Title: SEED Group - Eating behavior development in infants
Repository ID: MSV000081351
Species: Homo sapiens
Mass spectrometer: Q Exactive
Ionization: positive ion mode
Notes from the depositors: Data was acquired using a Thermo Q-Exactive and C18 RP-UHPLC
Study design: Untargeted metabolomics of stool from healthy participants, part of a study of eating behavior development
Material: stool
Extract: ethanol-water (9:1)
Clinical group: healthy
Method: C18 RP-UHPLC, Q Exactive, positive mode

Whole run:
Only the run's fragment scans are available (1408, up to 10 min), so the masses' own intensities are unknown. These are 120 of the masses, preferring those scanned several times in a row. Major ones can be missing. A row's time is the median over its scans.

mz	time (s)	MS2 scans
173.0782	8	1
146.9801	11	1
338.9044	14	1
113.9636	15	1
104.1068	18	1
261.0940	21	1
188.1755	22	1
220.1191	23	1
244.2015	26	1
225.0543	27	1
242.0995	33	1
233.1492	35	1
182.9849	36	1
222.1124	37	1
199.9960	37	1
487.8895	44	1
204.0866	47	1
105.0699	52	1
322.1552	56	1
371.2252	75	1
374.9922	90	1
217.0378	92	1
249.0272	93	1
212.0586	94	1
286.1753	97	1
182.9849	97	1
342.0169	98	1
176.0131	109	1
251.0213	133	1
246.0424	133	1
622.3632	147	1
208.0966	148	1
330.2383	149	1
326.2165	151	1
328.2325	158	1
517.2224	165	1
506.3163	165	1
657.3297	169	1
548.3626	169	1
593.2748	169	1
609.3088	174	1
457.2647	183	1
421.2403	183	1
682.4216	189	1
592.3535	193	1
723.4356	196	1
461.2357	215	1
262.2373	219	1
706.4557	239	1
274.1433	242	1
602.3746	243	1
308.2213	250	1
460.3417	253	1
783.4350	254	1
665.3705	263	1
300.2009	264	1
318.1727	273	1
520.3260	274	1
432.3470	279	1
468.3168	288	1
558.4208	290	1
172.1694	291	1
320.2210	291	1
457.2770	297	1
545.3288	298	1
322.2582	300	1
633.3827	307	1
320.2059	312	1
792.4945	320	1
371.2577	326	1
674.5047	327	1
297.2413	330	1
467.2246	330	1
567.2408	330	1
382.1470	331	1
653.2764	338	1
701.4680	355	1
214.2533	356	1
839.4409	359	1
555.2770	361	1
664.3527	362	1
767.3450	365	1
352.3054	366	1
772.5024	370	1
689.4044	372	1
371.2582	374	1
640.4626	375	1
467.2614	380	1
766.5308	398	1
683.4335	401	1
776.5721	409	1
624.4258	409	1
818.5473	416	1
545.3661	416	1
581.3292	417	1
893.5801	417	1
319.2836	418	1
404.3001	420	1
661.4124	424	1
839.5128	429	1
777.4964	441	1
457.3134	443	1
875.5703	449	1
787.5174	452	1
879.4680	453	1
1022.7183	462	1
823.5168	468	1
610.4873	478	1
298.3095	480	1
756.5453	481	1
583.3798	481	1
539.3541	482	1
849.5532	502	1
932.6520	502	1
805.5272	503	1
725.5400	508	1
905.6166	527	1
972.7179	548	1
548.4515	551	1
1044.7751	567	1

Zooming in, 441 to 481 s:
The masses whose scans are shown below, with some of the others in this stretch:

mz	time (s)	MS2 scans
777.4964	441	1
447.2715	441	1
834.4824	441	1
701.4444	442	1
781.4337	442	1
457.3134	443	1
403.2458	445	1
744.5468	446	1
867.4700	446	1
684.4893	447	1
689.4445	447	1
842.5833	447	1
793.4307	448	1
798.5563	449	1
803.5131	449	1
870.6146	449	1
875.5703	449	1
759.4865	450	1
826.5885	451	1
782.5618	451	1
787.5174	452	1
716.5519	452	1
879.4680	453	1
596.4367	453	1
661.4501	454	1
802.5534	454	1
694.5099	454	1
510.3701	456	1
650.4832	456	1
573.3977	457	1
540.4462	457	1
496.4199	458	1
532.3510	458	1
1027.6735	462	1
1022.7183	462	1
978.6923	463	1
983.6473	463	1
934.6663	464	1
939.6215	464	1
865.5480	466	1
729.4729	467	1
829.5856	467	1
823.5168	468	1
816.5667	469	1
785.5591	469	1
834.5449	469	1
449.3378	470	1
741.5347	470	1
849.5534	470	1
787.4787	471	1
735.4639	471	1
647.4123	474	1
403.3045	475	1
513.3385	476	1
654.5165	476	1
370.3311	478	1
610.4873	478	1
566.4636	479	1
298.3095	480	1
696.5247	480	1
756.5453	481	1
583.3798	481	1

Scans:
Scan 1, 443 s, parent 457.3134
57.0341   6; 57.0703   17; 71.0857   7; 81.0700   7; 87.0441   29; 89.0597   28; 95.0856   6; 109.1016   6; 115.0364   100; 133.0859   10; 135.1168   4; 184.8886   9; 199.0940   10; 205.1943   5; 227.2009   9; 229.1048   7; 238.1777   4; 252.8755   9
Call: Small ions: 109.1016 C8H13+, 95.0856 C7H11+, 89.0597 C4H9O2+, 87.0441 C4H7O2+, 81.0700 C6H9+, 71.0857 C5H11+, 57.0703 C4H9+, 57.0341 C3H5O+. Often a marker: 89.0597 (polyethylene glycol unit); isomers are possible. Formula: undetermined. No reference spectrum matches.

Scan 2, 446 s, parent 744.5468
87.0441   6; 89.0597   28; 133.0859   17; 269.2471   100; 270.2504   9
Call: C37H78NO13+; most likely C37H74O13 as [M+NH4]+. No structure assigned.
Chance of each structure for C37H74O13 [M+NH4]+:
- CCCCCCCCCCCCCCC(=O)OCCOCCOCCOCCOCCOCCOCCOCCOCCOCCOCCO (in silico) (0.19)
- none of these (0.81)
Peak formulas, by exact mass:
- m/z 269.2471 C17H33O2+
- m/z 89.0597 C4H9O2+
- m/z 87.0441 C4H7O2+

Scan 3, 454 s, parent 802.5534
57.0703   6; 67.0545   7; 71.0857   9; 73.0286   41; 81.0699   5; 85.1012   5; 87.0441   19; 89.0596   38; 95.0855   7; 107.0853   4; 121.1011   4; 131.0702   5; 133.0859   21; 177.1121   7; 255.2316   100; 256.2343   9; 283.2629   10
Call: Small ions: 95.0855 C7H11+, 89.0596 C4H9O2+, 87.0441 C4H7O2+, 85.1012 C6H13+, 73.0286 C3H5O2+, 71.0857 C5H11+, 67.0545 C5H7+, 57.0703 C4H9+. Often a marker: 89.0596 (polyethylene glycol unit); isomers are possible. Formula: undetermined. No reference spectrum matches.

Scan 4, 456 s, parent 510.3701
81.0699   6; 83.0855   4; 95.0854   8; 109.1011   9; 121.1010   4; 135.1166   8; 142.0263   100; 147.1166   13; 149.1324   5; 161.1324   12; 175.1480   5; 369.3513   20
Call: [M+H]+ of C29H52NO4P; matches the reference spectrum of CC(C)CCCC(C)C1CCC2C3CC=C4CC(OP(=O)(O)OCCN)CCC4(C)C3CCC12C. Isomers are not excluded.
Peak formulas, by exact mass:
- m/z 369.3513 C27H45+ from *C1CCC2(C)C(=CCC3C2CCC2(C)C(C(C)CCCC(C)C)CCC32)C1
- m/z 175.1480 C13H19+
- m/z 161.1324 C12H17+
- m/z 149.1324 C11H17+
- m/z 147.1166 C11H15+
- m/z 142.0263 C2H9NO4P+
- m/z 135.1166 C10H15+
- m/z 121.1010 C9H13+
- m/z 109.1011 C8H13+
- m/z 95.0854 C7H11+
- m/z 83.0855 C6H11+
- m/z 81.0699 C6H9+

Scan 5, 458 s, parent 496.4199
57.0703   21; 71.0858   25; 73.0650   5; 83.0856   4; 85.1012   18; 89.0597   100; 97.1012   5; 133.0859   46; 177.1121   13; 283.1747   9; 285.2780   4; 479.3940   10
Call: Tentatively 3,6,9,12,15,18-Hexaoxadotriacontan-1-ol, CCCCCCCCCCCCCCOCCOCCOCCOCCOCCOCCO or a related isomer (C26H54O7, [M+NH4]+).
Peak formulas, by exact mass:
- m/z 479.3940 C26H55O7+
- m/z 283.1747 C12H27O7+
- m/z 97.1012 C7H13+
- m/z 85.1012 C6H13+
- m/z 83.0856 C6H11+
- m/z 73.0650 C4H9O+
- m/z 71.0858 C5H11+
- m/z 57.0703 C4H9+

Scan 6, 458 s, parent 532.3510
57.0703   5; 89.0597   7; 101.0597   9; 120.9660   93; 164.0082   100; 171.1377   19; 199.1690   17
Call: Elutes with scan 4, and together they fit one molecule, C29H52NO4P, as [M+H]+ there and [M+Na]+ here. [M+Na]+ of C29H52NO4P, probably CC(C)CCCC(C)C1CCC2C3CC=C4CC(OP(=O)(O)OCCN)CCC4(C)C3CCC12C.

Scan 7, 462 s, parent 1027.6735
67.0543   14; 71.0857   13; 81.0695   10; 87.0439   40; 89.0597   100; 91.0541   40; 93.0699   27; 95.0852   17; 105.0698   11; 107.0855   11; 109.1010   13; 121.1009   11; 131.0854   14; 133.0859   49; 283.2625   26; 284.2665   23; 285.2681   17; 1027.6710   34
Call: C50H100NaO19+; most likely C50H100O19 as [M+Na]+. No structure assigned. This ion alone may not settle the call.
Peak formulas, by exact mass:
- m/z 1027.6710 precursor
- m/z 283.2625 C18H35O2+
- m/z 131.0854 C10H11+
- m/z 121.1009 C9H13+
- m/z 109.1010 C8H13+
- m/z 107.0855 C8H11+
- m/z 105.0698 C8H9+
- m/z 95.0852 C7H11+
- m/z 93.0699 C7H9+
- m/z 91.0541 C7H7+
- m/z 89.0597 C4H9O2+
- m/z 87.0439 C4H7O2+
- m/z 81.0695 C6H9+
- m/z 71.0857 C5H11+
- m/z 67.0543 C5H7+

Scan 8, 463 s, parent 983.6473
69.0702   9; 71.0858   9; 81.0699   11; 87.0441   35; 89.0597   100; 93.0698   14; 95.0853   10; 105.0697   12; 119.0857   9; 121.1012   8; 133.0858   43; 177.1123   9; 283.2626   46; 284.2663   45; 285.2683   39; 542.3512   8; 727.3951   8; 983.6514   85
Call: Best ion formula, uncertain: C48H96NaO18+. This ion alone may not settle the call.
Peak formulas, by exact mass:
- m/z 983.6514 precursor
- m/z 283.2626 C18H35O2+
- m/z 177.1123 C8H17O4+
- m/z 121.1012 C9H13+
- m/z 119.0857 C9H11+
- m/z 105.0697 C8H9+
- m/z 95.0853 C7H11+
- m/z 93.0698 C7H9+
- m/z 89.0597 C4H9O2+
- m/z 87.0441 C4H7O2+
- m/z 81.0699 C6H9+
- m/z 71.0858 C5H11+
- m/z 69.0702 C5H9+

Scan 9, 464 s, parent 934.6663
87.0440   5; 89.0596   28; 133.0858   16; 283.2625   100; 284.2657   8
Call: Likely CCCCCCCCCCCCCCCC(=O)OCCOCCOCCOCCOCCOCCOCCOCCOCCOCCOCCOCCOCCOCCOCCO or a close isomer (C46H92O17, [M+NH4]+). Class: Fatty Acyls.
Peak formulas, by exact mass:
- m/z 283.2625 C18H35O2+
- m/z 89.0596 C4H9O2+
- m/z 87.0440 C4H7O2+

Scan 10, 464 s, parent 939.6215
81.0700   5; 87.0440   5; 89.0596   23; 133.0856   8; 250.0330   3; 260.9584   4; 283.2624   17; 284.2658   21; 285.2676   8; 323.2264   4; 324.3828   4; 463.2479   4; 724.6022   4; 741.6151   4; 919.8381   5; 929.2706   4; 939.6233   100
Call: Comes out with scan 9, and together they fit one molecule, C46H92O17, as [M+NH4]+ there and [M+Na]+ here. The ion is then C46H92NaO17+.
Chance of each structure for C46H92O17 [M+Na]+:
- CCCCCCCCCCCCCCCC(=O)OCCOCCOCCOCCOCCOCCOCCOCCOCCOCCOCCOCCOCCOCCOCCO (0.12)
- none of these (0.88)
Peak formulas, by exact mass:
- m/z 939.6233 precursor
- m/z 463.2479 C29H35O5+
- m/z 283.2624 C18H35O2+
- m/z 89.0596 C4H9O2+
- m/z 87.0440 C4H7O2+
- m/z 81.0700 C6H9+

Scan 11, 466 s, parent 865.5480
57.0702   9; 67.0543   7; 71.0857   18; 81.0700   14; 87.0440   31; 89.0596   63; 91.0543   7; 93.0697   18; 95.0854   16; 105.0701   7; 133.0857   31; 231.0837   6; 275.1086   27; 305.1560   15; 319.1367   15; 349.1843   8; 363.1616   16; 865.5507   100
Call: C42H82NaO16+; most likely C42H82O16 as [M+Na]+. No structure assigned. This ion alone may not settle the call.
Peak formulas, by exact mass:
- m/z 865.5507 precursor
- m/z 363.1616 C14H28NaO9+
- m/z 319.1367 C12H24NaO8+
- m/z 305.1560 C12H26NaO7+
- m/z 231.0837 C8H16NaO6+
- m/z 105.0701 C8H9+
- m/z 95.0854 C7H11+
- m/z 93.0697 C7H9+
- m/z 91.0543 C7H7+
- m/z 89.0596 C4H9O2+
- m/z 87.0440 C4H7O2+
- m/z 81.0700 C6H9+
- m/z 71.0857 C5H11+
- m/z 67.0543 C5H7+
- m/z 57.0702 C4H9+

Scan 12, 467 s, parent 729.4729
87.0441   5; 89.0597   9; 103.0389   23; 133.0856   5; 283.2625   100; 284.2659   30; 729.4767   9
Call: Best ion formula, uncertain: C37H70NaO12+. This ion alone may not settle the call.
Peak formulas, by exact mass:
- m/z 729.4767 precursor
- m/z 283.2625 C18H35O2+
- m/z 103.0389 C4H7O3+
- m/z 89.0597 C4H9O2+
- m/z 87.0441 C4H7O2+

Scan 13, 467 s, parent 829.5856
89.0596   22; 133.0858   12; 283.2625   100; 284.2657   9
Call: Tentatively CCCCCCCCCCCCCCCC(=O)OCCOCCOCCOCCOCCOCCOCCOCCOCCOCCOCCOCCOCCO or a related isomer (C42H84O15, [M+H]+).
Peak formulas, by exact mass:
- m/z 283.2625 C18H35O2+
- m/z 89.0596 C4H9O2+

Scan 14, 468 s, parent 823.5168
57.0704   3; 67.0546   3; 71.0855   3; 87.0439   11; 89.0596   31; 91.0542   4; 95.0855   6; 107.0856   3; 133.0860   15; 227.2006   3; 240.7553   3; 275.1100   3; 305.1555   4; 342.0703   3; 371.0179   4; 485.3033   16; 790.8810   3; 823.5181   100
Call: Tentatively CCCCCCCCCCCCCCCC(=O)OCCOCCOCCOCCOCCOCCOCCOCCOCCOCCOCCOCCO or a related isomer (C40H80O14, [M+K]+). This ion alone may not settle the call.
Peak formulas, by exact mass:
- m/z 823.5181 precursor
- m/z 227.2006 C14H27O2+
- m/z 107.0856 C8H11+
- m/z 95.0855 C7H11+
- m/z 91.0542 C7H7+
- m/z 89.0596 C4H9O2+
- m/z 87.0439 C4H7O2+
- m/z 71.0855 C5H11+
- m/z 67.0546 C5H7+
- m/z 57.0704 C4H9+

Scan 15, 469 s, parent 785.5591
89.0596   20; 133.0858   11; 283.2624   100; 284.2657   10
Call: Elutes with scan 14, and together they fit one molecule, C40H80O14, as [M+K]+ there and [M+H]+ here. Likely CCCCCCCCCCCCCCCC(=O)OCCOCCOCCOCCOCCOCCOCCOCCOCCOCCOCCOCCO or a close isomer (C40H80O14, [M+H]+).
Peak formulas, by exact mass:
- m/z 283.2624 C18H35O2+
- m/z 89.0596 C4H9O2+

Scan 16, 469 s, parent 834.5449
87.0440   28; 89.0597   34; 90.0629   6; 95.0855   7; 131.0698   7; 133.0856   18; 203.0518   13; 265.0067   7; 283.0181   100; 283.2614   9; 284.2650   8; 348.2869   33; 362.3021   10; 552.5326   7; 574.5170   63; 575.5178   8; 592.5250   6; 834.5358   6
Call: Likely the lipid PI-Cer 35:0;O3 (C41H82NO12P, [M+Na]+). This ion alone may not settle the call.
Peak formulas, by exact mass:
- m/z 592.5250 C35H71NNaO4+
- m/z 552.5326 C35H70NO3+
- m/z 362.3021 C21H41NNaO2+
- m/z 348.2869 C20H39NNaO2+
- m/z 283.0181 C6H13NaO9P+
- m/z 203.0518 C6H12NaO6+
- m/z 131.0698 C6H11O3+
- m/z 95.0855 C7H11+
- m/z 87.0440 C4H7O2+

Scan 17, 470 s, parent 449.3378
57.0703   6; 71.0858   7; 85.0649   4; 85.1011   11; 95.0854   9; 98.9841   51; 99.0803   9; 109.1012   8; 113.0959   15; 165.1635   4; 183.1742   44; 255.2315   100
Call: C29H46NaO2+; most likely C29H46O2 as [M+Na]+. No structure assigned. This ion alone may not settle the call.
Peak formulas, by exact mass:
- m/z 255.2315 C16H31O2+
- m/z 183.1742 C12H23O+
- m/z 165.1635 C12H21+
- m/z 113.0959 C7H13O+
- m/z 109.1012 C8H13+
- m/z 99.0803 C6H11O+
- m/z 95.0854 C7H11+
- m/z 85.1011 C6H13+
- m/z 85.0649 C5H9O+
- m/z 71.0858 C5H11+
- m/z 57.0703 C4H9+

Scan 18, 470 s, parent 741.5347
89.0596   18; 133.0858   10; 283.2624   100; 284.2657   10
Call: Likely CCCCCCCCCCCCCCCC(=O)OCCOCCOCCOCCOCCOCCOCCOCCOCCOCCOCCO or a close isomer (C38H76O13, [M+H]+).
Peak formulas, by exact mass:
- m/z 283.2624 C18H35O2+
- m/z 89.0596 C4H9O2+

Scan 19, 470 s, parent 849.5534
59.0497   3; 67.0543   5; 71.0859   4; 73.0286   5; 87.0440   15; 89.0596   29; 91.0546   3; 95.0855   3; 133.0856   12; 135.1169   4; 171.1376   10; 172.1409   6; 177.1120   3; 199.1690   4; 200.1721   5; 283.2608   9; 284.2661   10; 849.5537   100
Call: Tentatively CCCCCCCCCC(=O)OCCOCCOCCOCCOCCOCCOCCOCCOCCOCCOCCOCCOC(=O)CCCCCCC or a related isomer (C42H82O15, [M+Na]+). This ion alone may not settle the call.
Peak formulas, by exact mass:
- m/z 849.5537 precursor
- m/z 199.1690 C12H23O2+
- m/z 177.1120 C8H17O4+
- m/z 171.1376 C10H19O2+
- m/z 135.1169 C10H15+
- m/z 95.0855 C7H11+
- m/z 91.0546 C7H7+
- m/z 89.0596 C4H9O2+
- m/z 87.0440 C4H7O2+
- m/z 73.0286 C3H5O2+
- m/z 71.0859 C5H11+
- m/z 67.0543 C5H7+
- m/z 59.0497 C3H7O+

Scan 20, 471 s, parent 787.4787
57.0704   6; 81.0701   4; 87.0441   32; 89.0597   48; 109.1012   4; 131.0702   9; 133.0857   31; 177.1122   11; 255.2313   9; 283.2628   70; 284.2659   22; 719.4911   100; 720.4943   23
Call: Small ions: 131.0702 C6H11O3+, 89.0597 C4H9O2+, 87.0441 C4H7O2+, 57.0704 C4H9+. Often a marker: 89.0597 (polyethylene glycol unit); isomers are possible. Formula: undetermined. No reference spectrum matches.

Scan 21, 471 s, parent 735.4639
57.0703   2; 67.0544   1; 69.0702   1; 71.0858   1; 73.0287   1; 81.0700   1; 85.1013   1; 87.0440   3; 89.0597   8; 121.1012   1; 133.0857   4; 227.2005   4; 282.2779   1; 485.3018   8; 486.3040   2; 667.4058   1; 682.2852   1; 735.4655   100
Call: Small ions: 121.1012 C9H13+, 89.0597 C4H9O2+, 87.0440 C4H7O2+, 85.1013 C6H13+, 81.0700 C6H9+, 73.0287 C3H5O2+, 71.0858 C5H11+, 69.0702 C5H9+, 67.0544 C5H7+, 57.0703 C4H9+. Often a marker: 89.0597 (polyethylene glycol unit); isomers are possible. Formula: undetermined. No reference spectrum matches.

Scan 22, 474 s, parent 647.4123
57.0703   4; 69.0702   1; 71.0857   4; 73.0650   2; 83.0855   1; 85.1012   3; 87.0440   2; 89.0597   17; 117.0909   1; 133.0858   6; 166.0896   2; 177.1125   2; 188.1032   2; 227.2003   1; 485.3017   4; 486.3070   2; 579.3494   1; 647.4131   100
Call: Small ions: 117.0909 C6H13O2+, 89.0597 C4H9O2+, 87.0440 C4H7O2+, 85.1012 C6H13+, 83.0855 C6H11+, 73.0650 C4H9O+, 71.0857 C5H11+, 69.0702 C5H9+, 57.0703 C4H9+. Often a marker: 89.0597 (polyethylene glycol unit); isomers are possible. Formula: undetermined. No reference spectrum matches.

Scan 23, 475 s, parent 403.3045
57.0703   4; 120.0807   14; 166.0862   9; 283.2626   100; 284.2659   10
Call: Small ions: 120.0807 C8H10N+. Formula candidates: C22H43O6+ 0.47. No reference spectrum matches.

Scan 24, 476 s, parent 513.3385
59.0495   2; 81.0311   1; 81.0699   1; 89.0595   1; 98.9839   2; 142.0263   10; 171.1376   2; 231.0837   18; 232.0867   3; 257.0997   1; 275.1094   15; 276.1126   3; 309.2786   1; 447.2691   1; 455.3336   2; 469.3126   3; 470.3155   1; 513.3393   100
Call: Best ion formula, uncertain: C26H50NaO8+.
Peak formulas, by exact mass:
- m/z 513.3393 precursor
- m/z 469.3126 C24H46NaO7+
- m/z 455.3336 C24H48NaO6+
- m/z 309.2786 C20H37O2+
- m/z 275.1094 C10H20NaO7+
- m/z 257.0997 C10H18NaO6+
- m/z 231.0837 C8H16NaO6+
- m/z 171.1376 C10H19O2+
- m/z 142.0263 C6H6O4+•
- m/z 89.0595 C4H9O2+
- m/z 81.0699 C6H9+
- m/z 81.0311 C3H6NaO+
- m/z 59.0495 C3H7O+

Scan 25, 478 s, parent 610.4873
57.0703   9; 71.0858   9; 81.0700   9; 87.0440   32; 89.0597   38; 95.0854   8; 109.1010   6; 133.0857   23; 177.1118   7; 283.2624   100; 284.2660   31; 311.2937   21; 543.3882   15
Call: C32H68NO9+; most likely C32H64O9 as [M+NH4]+. No structure assigned.
Chance of each structure for C32H64O9 [M+NH4]+:
- CCCCCCCCCCCCCCCC(=O)OCCOCCOCCOCCOCCOCCOCCOCC (0.49)
- CCCCCCCCCCCCCCCCCC(=O)OCCOCCOCCOCCOCCOCCOCCO (0.08)
- none of these (0.43)
Peak formulas, by exact mass:
- m/z 311.2937 C20H39O2+
- m/z 283.2624 C18H35O2+
- m/z 109.1010 C8H13+
- m/z 95.0854 C7H11+
- m/z 87.0440 C4H7O2+
- m/z 81.0700 C6H9+
- m/z 71.0858 C5H11+
- m/z 57.0703 C4H9+

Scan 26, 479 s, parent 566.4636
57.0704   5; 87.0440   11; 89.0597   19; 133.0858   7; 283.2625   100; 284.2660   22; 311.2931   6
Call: Tentatively CCCCCCCCCCCCCCCC(=O)OCCOCCOCCOCCOCCOCCOCC or a related isomer (C30H60O8, [M+NH4]+).
Peak formulas, by exact mass:
- m/z 311.2931 C20H39O2+
- m/z 283.2625 C18H35O2+
- m/z 87.0440 C4H7O2+
- m/z 57.0704 C4H9+

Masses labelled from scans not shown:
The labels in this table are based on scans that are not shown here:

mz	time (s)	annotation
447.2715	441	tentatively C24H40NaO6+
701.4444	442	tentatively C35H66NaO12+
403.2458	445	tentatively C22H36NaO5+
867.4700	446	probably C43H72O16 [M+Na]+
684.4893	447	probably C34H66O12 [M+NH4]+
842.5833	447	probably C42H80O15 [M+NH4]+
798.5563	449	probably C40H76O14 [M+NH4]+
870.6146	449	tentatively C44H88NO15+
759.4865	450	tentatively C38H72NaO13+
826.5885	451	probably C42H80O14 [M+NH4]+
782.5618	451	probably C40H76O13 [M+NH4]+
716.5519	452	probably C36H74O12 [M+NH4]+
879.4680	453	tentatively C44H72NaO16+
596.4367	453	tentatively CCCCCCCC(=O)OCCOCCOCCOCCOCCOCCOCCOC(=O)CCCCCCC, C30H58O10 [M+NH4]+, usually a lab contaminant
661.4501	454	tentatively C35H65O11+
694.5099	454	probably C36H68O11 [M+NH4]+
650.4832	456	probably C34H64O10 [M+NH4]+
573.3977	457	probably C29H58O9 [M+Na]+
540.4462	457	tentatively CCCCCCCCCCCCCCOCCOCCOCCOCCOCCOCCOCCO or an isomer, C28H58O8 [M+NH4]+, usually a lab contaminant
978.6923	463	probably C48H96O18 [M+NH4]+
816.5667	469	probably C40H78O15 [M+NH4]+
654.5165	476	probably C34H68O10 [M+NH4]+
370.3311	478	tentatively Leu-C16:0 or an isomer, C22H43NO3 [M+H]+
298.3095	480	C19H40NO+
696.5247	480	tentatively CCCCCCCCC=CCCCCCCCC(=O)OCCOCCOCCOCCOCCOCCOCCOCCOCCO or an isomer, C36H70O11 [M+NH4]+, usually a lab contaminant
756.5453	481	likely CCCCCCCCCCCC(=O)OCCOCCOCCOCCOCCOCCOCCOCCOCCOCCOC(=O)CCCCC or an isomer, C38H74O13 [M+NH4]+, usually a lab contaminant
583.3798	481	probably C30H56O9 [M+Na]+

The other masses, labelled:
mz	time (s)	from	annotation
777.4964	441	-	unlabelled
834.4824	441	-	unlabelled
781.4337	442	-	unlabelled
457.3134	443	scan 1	unlabelled
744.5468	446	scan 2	probably C37H74O13 [M+NH4]+
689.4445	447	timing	probably [M+Na]+ of the molecule that gives 684.4893 (C34H66O12)
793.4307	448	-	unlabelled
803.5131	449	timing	probably [M+Na]+ of the molecule that gives 798.5563 (C40H76O14)
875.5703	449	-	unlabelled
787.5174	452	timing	probably [M+Na]+ of the molecule that gives 782.5618 (C40H76O13)
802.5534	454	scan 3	unlabelled
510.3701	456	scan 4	putatively CC(C)CCCC(C)C1CCC2C3CC=C4CC(OP(=O)(O)OCCN)CCC4(C)C3CCC12C, C29H52NO4P [M+H]+
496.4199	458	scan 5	tentatively 3,6,9,12,15,18-Hexaoxadotriacontan-1-ol or an isomer, C26H54O7 [M+NH4]+, usually a lab contaminant
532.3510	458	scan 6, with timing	probably [M+Na]+ of the molecule that gives 510.3701 (C29H52NO4P)
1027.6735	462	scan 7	probably C50H100O19 [M+Na]+
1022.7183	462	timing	probably [M+NH4]+ of the molecule that gives 1027.6735 (C50H100O19)
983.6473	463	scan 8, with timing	probably [M+Na]+ of the molecule that gives 978.6923 (C48H96O18)
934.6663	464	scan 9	likely CCCCCCCCCCCCCCCC(=O)OCCOCCOCCOCCOCCOCCOCCOCCOCCOCCOCCOCCOCCOCCOCCO or an isomer, C46H92O17 [M+NH4]+, usually a lab contaminant
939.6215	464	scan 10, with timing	probably [M+Na]+ of the molecule that gives 934.6663 (C46H92O17), usually a lab contaminant
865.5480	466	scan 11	probably C42H82O16 [M+Na]+
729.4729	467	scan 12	tentatively C37H70NaO12+
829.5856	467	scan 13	tentatively CCCCCCCCCCCCCCCC(=O)OCCOCCOCCOCCOCCOCCOCCOCCOCCOCCOCCOCCOCCO or an isomer, C42H84O15 [M+H]+, usually a lab contaminant
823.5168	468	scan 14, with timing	probably [M+K]+ of the molecule that gives 785.5591 (C40H80O14), usually a lab contaminant
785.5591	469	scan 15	likely CCCCCCCCCCCCCCCC(=O)OCCOCCOCCOCCOCCOCCOCCOCCOCCOCCOCCOCCO or an isomer, C40H80O14 [M+H]+, usually a lab contaminant
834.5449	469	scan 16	likely PI-Cer 35:0;O3, C41H82NO12P [M+Na]+
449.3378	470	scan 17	probably C29H46O2 [M+Na]+
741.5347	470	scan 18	likely CCCCCCCCCCCCCCCC(=O)OCCOCCOCCOCCOCCOCCOCCOCCOCCOCCOCCO or an isomer, C38H76O13 [M+H]+, usually a lab contaminant
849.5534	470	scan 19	tentatively CCCCCCCCCC(=O)OCCOCCOCCOCCOCCOCCOCCOCCOCCOCCOCCOCCOC(=O)CCCCCCC or an isomer, C42H82O15 [M+Na]+, usually a lab contaminant
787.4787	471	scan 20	unlabelled
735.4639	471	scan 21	unlabelled
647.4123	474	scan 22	unlabelled
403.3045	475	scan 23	unlabelled
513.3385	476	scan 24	tentatively C26H50NaO8+
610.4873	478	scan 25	probably C32H64O9 [M+NH4]+
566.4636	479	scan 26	tentatively CCCCCCCCCCCCCCCC(=O)OCCOCCOCCOCCOCCOCCOCC or an isomer, C30H60O8 [M+NH4]+, usually a lab contaminant

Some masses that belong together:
- At 447 s, 2 masses probably come from one molecule, C34H66O12: 684.4893 [M+NH4]+ and 689.4445 [M+Na]+.
- At 449 s, 2 masses probably come from one molecule, C40H76O14: 798.5563 [M+NH4]+ and 803.5131 [M+Na]+.
- At 451 s, 2 masses probably come from one molecule, C40H76O13: 782.5618 [M+NH4]+ and 787.5174 [M+Na]+.
- At 456 s, 2 masses probably come from one molecule, putatively CC(C)CCCC(C)C1CCC2C3CC=C4CC(OP(=O)(O)OCCN)CCC4(C)C3CCC12C (C29H52NO4P): 510.3701 [M+H]+ and 532.3510 [M+Na]+.
- At 462 s, 2 masses probably come from one molecule, C50H100O19: 1027.6735 [M+Na]+ and 1022.7183 [M+NH4]+.
- At 463 s, 2 masses probably come from one molecule, C48H96O18: 978.6923 [M+NH4]+ and 983.6473 [M+Na]+.
- At 464 s, 2 masses probably come from one molecule, likely CCCCCCCCCCCCCCCC(=O)OCCOCCOCCOCCOCCOCCOCCOCCOCCOCCOCCOCCOCCOCCOCCO or an isomer (C46H92O17), usually a lab contaminant: 934.6663 [M+NH4]+ and 939.6215 [M+Na]+.
- At 469 s, 2 masses probably come from one molecule, likely CCCCCCCCCCCCCCCC(=O)OCCOCCOCCOCCOCCOCCOCCOCCOCCOCCOCCOCCO or an isomer (C40H80O14), usually a lab contaminant: 785.5591 [M+H]+ and 823.5168 [M+K]+.